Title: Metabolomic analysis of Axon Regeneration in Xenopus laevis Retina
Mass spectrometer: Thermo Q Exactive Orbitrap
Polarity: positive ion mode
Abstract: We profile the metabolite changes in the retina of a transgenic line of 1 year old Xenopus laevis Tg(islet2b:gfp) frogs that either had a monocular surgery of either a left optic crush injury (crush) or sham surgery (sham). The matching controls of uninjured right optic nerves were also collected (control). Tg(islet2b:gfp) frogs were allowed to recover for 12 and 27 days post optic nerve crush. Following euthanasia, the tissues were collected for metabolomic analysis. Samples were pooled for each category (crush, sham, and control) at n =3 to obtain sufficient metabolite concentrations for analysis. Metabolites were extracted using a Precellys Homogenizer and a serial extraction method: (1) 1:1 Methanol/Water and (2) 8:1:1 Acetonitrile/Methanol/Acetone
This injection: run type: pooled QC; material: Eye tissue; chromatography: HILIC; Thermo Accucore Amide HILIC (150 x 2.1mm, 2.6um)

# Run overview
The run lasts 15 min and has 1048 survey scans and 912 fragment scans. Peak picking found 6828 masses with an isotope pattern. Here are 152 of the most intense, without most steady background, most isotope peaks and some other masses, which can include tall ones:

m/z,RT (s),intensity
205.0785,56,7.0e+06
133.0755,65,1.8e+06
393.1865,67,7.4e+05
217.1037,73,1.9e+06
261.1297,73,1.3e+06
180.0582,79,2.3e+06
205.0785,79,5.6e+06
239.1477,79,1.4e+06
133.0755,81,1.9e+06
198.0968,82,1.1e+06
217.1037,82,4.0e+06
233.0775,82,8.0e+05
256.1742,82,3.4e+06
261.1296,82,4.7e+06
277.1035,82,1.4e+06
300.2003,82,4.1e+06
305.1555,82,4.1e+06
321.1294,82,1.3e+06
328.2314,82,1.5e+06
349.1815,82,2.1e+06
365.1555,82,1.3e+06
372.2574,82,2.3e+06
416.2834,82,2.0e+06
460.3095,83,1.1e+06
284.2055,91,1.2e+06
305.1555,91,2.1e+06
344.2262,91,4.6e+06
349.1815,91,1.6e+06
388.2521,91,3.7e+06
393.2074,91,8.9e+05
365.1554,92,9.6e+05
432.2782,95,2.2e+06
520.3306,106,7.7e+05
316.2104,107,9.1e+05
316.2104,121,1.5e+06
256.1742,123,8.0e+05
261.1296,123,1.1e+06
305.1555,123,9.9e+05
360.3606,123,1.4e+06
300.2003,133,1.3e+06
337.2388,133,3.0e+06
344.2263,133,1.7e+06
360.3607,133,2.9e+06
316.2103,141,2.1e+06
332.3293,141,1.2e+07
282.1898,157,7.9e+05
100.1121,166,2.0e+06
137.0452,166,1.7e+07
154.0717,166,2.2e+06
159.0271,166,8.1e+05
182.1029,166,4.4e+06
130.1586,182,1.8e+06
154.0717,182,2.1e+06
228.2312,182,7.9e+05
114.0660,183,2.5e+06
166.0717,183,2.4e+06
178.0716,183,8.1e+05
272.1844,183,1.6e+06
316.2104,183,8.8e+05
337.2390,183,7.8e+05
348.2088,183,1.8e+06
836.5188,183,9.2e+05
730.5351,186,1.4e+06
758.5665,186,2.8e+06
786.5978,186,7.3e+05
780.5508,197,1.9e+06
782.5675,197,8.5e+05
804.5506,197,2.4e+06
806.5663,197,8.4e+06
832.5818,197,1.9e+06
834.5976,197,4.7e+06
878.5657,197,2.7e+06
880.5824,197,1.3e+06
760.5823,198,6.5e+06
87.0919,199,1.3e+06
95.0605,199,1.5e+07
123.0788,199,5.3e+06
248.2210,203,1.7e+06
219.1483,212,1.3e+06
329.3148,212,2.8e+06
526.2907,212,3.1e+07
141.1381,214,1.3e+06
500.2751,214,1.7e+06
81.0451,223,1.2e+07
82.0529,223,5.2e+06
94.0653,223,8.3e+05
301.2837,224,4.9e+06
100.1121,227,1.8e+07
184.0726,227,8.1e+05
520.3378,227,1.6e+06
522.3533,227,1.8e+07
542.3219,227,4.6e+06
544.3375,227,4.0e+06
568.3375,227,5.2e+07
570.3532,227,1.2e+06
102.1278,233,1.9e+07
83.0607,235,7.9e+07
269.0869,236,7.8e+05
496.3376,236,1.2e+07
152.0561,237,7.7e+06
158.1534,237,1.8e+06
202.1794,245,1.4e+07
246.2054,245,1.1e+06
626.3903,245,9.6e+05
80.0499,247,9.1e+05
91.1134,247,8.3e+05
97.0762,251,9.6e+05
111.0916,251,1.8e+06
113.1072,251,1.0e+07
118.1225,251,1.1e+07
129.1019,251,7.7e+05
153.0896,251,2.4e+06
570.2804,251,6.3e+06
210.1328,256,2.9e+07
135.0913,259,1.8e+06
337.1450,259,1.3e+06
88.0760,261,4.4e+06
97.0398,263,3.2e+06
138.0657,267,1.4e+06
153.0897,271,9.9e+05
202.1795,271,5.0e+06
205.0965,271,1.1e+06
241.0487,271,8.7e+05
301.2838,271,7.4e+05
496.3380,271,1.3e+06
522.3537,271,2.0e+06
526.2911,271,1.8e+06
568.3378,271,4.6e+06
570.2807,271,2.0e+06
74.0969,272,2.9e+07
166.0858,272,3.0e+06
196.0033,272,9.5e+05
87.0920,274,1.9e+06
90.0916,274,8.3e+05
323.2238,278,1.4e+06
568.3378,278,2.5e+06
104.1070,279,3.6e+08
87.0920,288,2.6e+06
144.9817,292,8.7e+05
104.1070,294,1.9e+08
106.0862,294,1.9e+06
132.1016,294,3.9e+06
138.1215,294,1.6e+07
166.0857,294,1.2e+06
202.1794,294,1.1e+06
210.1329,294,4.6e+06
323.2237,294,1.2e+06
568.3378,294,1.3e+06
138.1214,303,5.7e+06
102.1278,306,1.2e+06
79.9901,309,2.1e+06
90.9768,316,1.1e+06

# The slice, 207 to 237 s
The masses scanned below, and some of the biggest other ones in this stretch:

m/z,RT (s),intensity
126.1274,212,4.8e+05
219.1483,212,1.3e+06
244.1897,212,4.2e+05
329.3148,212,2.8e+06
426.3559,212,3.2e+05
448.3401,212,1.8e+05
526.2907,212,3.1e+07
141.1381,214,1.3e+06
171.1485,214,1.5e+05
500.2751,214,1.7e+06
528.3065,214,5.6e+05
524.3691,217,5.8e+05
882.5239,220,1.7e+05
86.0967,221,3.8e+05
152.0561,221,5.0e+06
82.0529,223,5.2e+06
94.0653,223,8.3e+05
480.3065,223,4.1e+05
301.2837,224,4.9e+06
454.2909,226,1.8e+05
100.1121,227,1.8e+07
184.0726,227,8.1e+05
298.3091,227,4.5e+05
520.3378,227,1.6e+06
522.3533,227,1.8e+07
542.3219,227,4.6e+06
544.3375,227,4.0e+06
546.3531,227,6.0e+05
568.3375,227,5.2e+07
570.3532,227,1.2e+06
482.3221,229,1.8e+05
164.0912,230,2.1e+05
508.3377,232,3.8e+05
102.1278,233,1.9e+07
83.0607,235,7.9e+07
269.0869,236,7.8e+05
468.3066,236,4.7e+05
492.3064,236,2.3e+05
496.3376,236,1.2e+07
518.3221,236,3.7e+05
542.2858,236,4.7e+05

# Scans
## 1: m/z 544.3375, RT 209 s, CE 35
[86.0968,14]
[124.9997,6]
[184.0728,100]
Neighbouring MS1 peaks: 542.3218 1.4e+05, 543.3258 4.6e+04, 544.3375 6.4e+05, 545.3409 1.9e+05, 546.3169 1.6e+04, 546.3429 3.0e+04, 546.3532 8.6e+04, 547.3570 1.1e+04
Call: [M+H]+ of LPC 20:4, C28H50NO7P (rule-based lipid annotation). The chain is known only by its carbons and double bonds.
Peak formulas, by exact mass: m/z 86.0968 C5H12N+; m/z 124.9997 C2H6O4P+; m/z 184.0728 C5H15NO4P+

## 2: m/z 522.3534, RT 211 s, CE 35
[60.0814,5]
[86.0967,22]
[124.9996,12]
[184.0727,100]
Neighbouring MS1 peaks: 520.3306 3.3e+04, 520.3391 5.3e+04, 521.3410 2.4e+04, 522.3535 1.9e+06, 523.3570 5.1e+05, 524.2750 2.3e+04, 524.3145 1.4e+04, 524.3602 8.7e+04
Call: Level 3: LPC 18:1 | C26H52NO7P | [M+H]+.
Peak formulas, by exact mass: m/z 60.0814 C3H10N+; m/z 86.0967 C5H12N+; m/z 124.9996 C2H6O4P+; m/z 184.0727 C5H15NO4P+

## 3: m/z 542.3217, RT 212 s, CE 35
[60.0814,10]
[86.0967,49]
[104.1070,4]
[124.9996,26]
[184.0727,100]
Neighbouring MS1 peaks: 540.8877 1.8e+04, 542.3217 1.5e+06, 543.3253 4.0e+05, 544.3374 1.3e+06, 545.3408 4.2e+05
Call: Fragments are those of a lysophosphatidylcholine. Mass fits LPC 20:5, C28H48NO7P, as [M+H]+.
Peak formulas, by exact mass: m/z 60.0814 C3H10N+; m/z 86.0967 C5H12N+; m/z 124.9996 C2H6O4P+; m/z 184.0727 C5H15NO4P+

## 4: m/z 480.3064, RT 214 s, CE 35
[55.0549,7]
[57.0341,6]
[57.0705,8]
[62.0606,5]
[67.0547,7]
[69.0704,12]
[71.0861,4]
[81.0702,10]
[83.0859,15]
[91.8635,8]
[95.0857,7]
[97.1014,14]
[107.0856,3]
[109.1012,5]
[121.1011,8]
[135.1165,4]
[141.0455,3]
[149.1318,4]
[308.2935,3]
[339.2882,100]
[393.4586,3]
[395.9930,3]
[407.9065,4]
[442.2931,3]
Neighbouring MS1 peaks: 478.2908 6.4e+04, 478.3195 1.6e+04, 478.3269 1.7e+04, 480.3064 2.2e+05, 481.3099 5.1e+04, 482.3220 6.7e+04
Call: LPE 18:1, C23H46NO7P, [M+H]+; lysophosphatidylethanolamine by its class-specific fragments.
Peak formulas, by exact mass: m/z 55.0549 C4H7+; m/z 57.0341 C3H5O+; m/z 57.0705 C4H9+; m/z 62.0606 C2H8NO+; m/z 67.0547 C5H7+; m/z 69.0704 C5H9+; m/z 71.0861 C5H11+; m/z 81.0702 C6H9+; m/z 83.0859 C6H11+; m/z 95.0857 C7H11+; m/z 97.1014 C7H13+; m/z 109.1012 C8H13+; m/z 121.1011 C9H13+; m/z 135.1165 C10H15+; m/z 149.1318 C11H17+; m/z 339.2882 C21H39O3+

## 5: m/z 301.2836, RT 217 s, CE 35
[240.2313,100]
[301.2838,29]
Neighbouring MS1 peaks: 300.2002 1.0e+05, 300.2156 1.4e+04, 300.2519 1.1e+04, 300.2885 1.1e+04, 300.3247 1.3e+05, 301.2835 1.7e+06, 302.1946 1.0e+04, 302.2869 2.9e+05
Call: [M+H]+ of C17H36N2O2; probably lauramidopropyl dimethylamine oxide, CCCCCCCCCCCC(=O)NCCC[N+](C)(C)[O-] or a near isomer. (p = 0.77). Likely class: Fatty Acyls.
Peak formulas, by exact mass: m/z 240.2313 C15H30NO+; m/z 301.2838 C17H37N2O2+ (precursor)

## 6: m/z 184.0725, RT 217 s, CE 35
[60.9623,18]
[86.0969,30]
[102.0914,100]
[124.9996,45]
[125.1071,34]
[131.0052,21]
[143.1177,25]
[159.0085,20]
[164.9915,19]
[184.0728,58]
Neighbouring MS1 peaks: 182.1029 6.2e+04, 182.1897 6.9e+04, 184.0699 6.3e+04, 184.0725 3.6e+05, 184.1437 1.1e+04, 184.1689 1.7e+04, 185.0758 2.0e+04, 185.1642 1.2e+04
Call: Elutes with scan 1, whose fragments include this mass, so it may be a piece formed before the scan. Without that clue: Composition C5H15NO4P+; not identified further. Possibly formed in the source. (p = 0.97).
Peak formulas, by exact mass: m/z 86.0969 C5H12N+; m/z 102.0914 C5H12NO+; m/z 124.9996 C2H6O4P+; m/z 184.0728 C5H15NO4P+ (precursor)

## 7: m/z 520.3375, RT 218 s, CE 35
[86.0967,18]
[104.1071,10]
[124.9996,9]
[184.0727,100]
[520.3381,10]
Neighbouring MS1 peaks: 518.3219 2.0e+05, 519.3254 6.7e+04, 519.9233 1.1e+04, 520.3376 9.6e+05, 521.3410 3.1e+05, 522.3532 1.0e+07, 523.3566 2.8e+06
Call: [M+H]+ of LPC 18:2, C26H50NO7P (rule-based lipid annotation).
Peak formulas, by exact mass: m/z 86.0967 C5H12N+; m/z 104.1071 C5H14NO+; m/z 124.9996 C2H6O4P+; m/z 184.0727 C5H15NO4P+; m/z 520.3381 C26H51NO7P+ (precursor)

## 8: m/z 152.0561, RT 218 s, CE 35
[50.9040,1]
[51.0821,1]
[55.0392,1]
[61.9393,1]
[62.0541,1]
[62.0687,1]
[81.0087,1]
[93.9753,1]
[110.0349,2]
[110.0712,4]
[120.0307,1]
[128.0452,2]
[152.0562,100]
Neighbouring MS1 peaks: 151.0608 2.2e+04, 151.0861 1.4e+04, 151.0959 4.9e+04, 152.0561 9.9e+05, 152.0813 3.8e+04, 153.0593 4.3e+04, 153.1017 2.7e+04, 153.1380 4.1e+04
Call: Composition C5H6N5O+; not identified further. A better scan would help confirm this.

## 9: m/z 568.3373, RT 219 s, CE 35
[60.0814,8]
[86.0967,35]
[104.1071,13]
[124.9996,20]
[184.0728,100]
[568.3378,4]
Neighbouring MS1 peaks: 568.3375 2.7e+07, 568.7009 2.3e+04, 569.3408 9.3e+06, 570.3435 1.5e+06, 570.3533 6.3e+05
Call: LPC 22:6, C30H50NO7P, [M+H]+; lysophosphatidylcholine by its class-specific fragments.
Peak formulas, by exact mass: m/z 60.0814 C3H10N+; m/z 86.0967 C5H12N+; m/z 104.1071 C5H14NO+; m/z 124.9996 C2H6O4P+; m/z 184.0728 C5H15NO4P+; m/z 568.3378 C30H51NO7P+ (precursor)

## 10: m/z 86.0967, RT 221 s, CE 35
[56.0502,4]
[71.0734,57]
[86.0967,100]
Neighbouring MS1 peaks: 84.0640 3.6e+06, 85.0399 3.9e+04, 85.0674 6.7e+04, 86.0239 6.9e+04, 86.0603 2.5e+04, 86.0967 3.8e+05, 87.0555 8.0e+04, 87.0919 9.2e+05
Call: Best ion formula, uncertain: C5H12N+. (p = 0.84).
Peak formulas, by exact mass: m/z 56.0502 C3H6N+; m/z 86.0967 C5H12N+ (precursor)
Ranked candidates: n,n,n-trimethylethenaminium, C=C[N+](C)(C)C as [M]+ (0.17); diethyl(methanidylidene)azanium, [CH-]=[N+](CC)CC as [M+H]+ (0.07); N-ethenyl-N-methylethanamine, C=CN(C)CC as [M+H]+ (0.03); other (0.73)

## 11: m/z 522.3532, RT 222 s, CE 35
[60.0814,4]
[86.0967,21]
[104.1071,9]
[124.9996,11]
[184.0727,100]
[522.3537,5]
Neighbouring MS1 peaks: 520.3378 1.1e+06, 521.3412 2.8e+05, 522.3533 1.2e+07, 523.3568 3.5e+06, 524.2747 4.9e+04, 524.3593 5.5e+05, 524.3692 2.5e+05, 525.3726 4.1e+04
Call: Lipid: LPC 18:1 (C26H52NO7P, [M+H]+).
Peak formulas, by exact mass: m/z 60.0814 C3H10N+; m/z 86.0967 C5H12N+; m/z 104.1071 C5H14NO+; m/z 124.9996 C2H6O4P+; m/z 184.0727 C5H15NO4P+; m/z 522.3537 C26H53NO7P+ (precursor)

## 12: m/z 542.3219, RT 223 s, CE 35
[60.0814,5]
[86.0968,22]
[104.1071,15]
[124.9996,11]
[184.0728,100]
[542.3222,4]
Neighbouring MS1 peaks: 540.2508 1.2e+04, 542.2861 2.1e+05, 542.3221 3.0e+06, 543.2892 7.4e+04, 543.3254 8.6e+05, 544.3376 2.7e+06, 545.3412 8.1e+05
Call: Fragments are those of a lysophosphatidylcholine. Mass fits LPC 20:5, C28H48NO7P, as [M+H]+.
Peak formulas, by exact mass: m/z 60.0814 C3H10N+; m/z 86.0968 C5H12N+; m/z 104.1071 C5H14NO+; m/z 124.9996 C2H6O4P+; m/z 184.0728 C5H15NO4P+; m/z 542.3222 C28H49NO7P+ (precursor)

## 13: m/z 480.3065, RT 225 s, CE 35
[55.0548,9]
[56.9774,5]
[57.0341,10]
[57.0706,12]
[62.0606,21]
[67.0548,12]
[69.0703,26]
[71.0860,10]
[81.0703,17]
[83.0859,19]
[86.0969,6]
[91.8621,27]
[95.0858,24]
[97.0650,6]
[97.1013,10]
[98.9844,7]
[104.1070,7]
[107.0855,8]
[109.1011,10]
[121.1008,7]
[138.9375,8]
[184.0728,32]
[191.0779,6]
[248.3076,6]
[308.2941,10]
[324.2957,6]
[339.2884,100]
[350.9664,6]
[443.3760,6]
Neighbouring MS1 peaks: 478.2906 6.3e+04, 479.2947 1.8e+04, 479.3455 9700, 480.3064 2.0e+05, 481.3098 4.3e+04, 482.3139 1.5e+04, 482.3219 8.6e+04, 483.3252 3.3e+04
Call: Composition C23H47NO7P+; not identified further. (p = 1.00). Likely class: Glycerophospholipids.
Peak formulas, by exact mass: m/z 55.0548 C4H7+; m/z 57.0341 C3H5O+; m/z 57.0706 C4H9+; m/z 62.0606 C2H8NO+; m/z 67.0548 C5H7+; m/z 69.0703 C5H9+; m/z 71.0860 C5H11+; m/z 81.0703 C6H9+; m/z 83.0859 C6H11+; m/z 86.0969 C5H12N+; m/z 95.0858 C7H11+; m/z 97.0650 C6H9O+; m/z 97.1013 C7H13+; m/z 98.9844 H4O4P+; m/z 104.1070 C5H14NO+; m/z 107.0855 C8H11+; m/z 109.1011 C8H13+; m/z 121.1008 C9H13+; m/z 184.0728 C5H15NO4P+; m/z 308.2941 C20H38NO+; m/z 339.2884 C21H39O3+

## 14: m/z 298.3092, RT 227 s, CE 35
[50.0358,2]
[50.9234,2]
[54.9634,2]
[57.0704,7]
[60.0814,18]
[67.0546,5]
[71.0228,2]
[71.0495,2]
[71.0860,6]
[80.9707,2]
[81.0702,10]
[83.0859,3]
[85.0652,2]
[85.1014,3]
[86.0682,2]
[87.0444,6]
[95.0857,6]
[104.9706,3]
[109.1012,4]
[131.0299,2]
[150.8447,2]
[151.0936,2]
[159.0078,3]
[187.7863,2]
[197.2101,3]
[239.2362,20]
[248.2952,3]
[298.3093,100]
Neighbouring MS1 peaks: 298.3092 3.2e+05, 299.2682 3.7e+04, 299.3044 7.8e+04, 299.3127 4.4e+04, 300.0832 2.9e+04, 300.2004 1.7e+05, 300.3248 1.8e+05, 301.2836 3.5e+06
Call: Likely formula C19H40NO ([M]+, ion C19H40NO+). (p = 0.73).
Peak formulas, by exact mass: m/z 57.0704 C4H9+; m/z 60.0814 C3H10N+; m/z 67.0546 C5H7+; m/z 71.0495 C4H7O+; m/z 71.0860 C5H11+; m/z 81.0702 C6H9+; m/z 83.0859 C6H11+; m/z 85.0652 C5H9O+; m/z 85.1014 C6H13+; m/z 95.0857 C7H11+; m/z 109.1012 C8H13+; m/z 239.2362 C16H31O+; m/z 298.3093 C19H40NO+ (precursor)
Ranked candidates for C19H40NO [M]+: CCCCCCCCCCCCC(=O)CCC[N+](C)(C)C (in silico) (0.15); trimethyl(5-oxohexadecyl)azanium, CCCCCCCCCCCC(=O)CCCC[N+](C)(C)C (0.05); other (0.80)

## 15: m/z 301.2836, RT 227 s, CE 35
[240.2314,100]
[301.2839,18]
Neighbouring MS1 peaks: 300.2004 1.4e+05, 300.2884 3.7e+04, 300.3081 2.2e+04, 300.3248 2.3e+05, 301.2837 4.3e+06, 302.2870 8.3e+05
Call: [M+H]+ of C17H36N2O2; probably lauramidopropyl dimethylamine oxide, CCCCCCCCCCCC(=O)NCCC[N+](C)(C)[O-] or a near isomer. (p = 0.77). Likely class: Fatty Acyls.
Peak formulas, by exact mass: m/z 240.2314 C15H30NO+; m/z 301.2839 C17H37N2O2+ (precursor)

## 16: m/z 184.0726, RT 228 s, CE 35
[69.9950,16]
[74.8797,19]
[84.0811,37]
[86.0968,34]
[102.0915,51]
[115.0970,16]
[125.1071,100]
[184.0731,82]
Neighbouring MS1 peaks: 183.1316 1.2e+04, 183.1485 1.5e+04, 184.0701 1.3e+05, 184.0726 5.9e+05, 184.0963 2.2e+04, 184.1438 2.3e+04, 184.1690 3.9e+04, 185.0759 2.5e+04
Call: This mass peaks at the same time as that of scan 1, which has this ion among its fragments, so it may be a piece broken off in the ion source. Going by this scan only: Composition C5H15NO4P+; not identified further. A better scan would help confirm this.

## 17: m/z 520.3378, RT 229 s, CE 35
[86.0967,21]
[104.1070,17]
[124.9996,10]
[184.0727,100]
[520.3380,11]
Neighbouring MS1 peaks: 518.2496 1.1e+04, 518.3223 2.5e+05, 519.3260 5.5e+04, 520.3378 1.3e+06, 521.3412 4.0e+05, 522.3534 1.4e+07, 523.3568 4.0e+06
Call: lysophosphatidylcholine; LPC 18:2; C26H50NO7P; [M+H]+.
Peak formulas, by exact mass: m/z 86.0967 C5H12N+; m/z 104.1070 C5H14NO+; m/z 124.9996 C2H6O4P+; m/z 184.0727 C5H15NO4P+; m/z 520.3380 C26H51NO7P+ (precursor)

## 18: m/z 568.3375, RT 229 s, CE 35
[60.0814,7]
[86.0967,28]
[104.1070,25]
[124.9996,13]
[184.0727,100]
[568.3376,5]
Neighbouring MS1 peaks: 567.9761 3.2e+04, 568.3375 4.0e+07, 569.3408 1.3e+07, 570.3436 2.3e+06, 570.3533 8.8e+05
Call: Fragments are those of a lysophosphatidylcholine. Mass fits LPC 22:6, C30H50NO7P, as [M+H]+. The chain is known only by its carbons and double bonds.
Peak formulas, by exact mass: m/z 60.0814 C3H10N+; m/z 86.0967 C5H12N+; m/z 104.1070 C5H14NO+; m/z 124.9996 C2H6O4P+; m/z 184.0727 C5H15NO4P+; m/z 568.3376 C30H51NO7P+ (precursor)

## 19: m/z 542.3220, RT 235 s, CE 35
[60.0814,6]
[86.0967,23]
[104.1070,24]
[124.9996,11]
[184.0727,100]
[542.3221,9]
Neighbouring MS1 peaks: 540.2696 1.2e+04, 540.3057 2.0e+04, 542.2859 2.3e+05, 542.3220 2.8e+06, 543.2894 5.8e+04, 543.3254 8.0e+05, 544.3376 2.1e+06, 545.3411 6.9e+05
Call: Level 3: LPC 20:5 | C28H48NO7P | [M+H]+.
Peak formulas, by exact mass: m/z 60.0814 C3H10N+; m/z 86.0967 C5H12N+; m/z 104.1070 C5H14NO+; m/z 124.9996 C2H6O4P+; m/z 184.0727 C5H15NO4P+; m/z 542.3221 C28H49NO7P+ (precursor)

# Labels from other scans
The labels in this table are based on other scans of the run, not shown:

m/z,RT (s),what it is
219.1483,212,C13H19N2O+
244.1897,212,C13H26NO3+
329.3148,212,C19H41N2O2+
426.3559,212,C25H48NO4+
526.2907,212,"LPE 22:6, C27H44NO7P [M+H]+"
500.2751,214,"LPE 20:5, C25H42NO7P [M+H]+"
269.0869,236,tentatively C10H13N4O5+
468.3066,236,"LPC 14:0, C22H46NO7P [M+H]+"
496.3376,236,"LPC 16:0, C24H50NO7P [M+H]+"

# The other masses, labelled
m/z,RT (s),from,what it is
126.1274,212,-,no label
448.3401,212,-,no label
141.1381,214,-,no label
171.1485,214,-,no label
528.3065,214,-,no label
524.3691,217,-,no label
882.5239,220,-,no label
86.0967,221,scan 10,tentatively C5H12N+
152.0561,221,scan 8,probably C5H6N5O+
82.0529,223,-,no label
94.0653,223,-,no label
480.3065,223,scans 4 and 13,"LPE 18:1, C23H46NO7P [M+H]+"
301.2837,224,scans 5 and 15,"likely lauramidopropyl dimethylamine oxide or an isomer, C17H36N2O2 [M+H]+, usually a lab contaminant"
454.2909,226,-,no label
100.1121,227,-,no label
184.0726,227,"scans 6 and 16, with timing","C5H15NO4P+, probably an in-source fragment of the molecule that gives 568.3375 (LPC 22:6)"
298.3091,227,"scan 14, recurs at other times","probably C19H40NO [M]+ (perhaps background, or a peak's tail)"
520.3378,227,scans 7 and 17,"LPC 18:2, C26H50NO7P [M+H]+"
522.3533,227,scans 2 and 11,"LPC 18:1, C26H52NO7P [M+H]+"
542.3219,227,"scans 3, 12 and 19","LPC 20:5, C28H48NO7P [M+H]+"
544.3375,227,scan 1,"LPC 20:4, C28H50NO7P [M+H]+"
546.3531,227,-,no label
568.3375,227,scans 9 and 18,"LPC 22:6, C30H50NO7P [M+H]+"
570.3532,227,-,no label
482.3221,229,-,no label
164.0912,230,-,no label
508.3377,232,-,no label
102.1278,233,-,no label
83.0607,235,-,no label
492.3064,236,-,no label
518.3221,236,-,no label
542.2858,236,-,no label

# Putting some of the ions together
- At 227 s, 2 masses probably come from one molecule, LPC 22:6 (C30H50NO7P): 568.3375 [M+H]+ and 184.0726 fragment.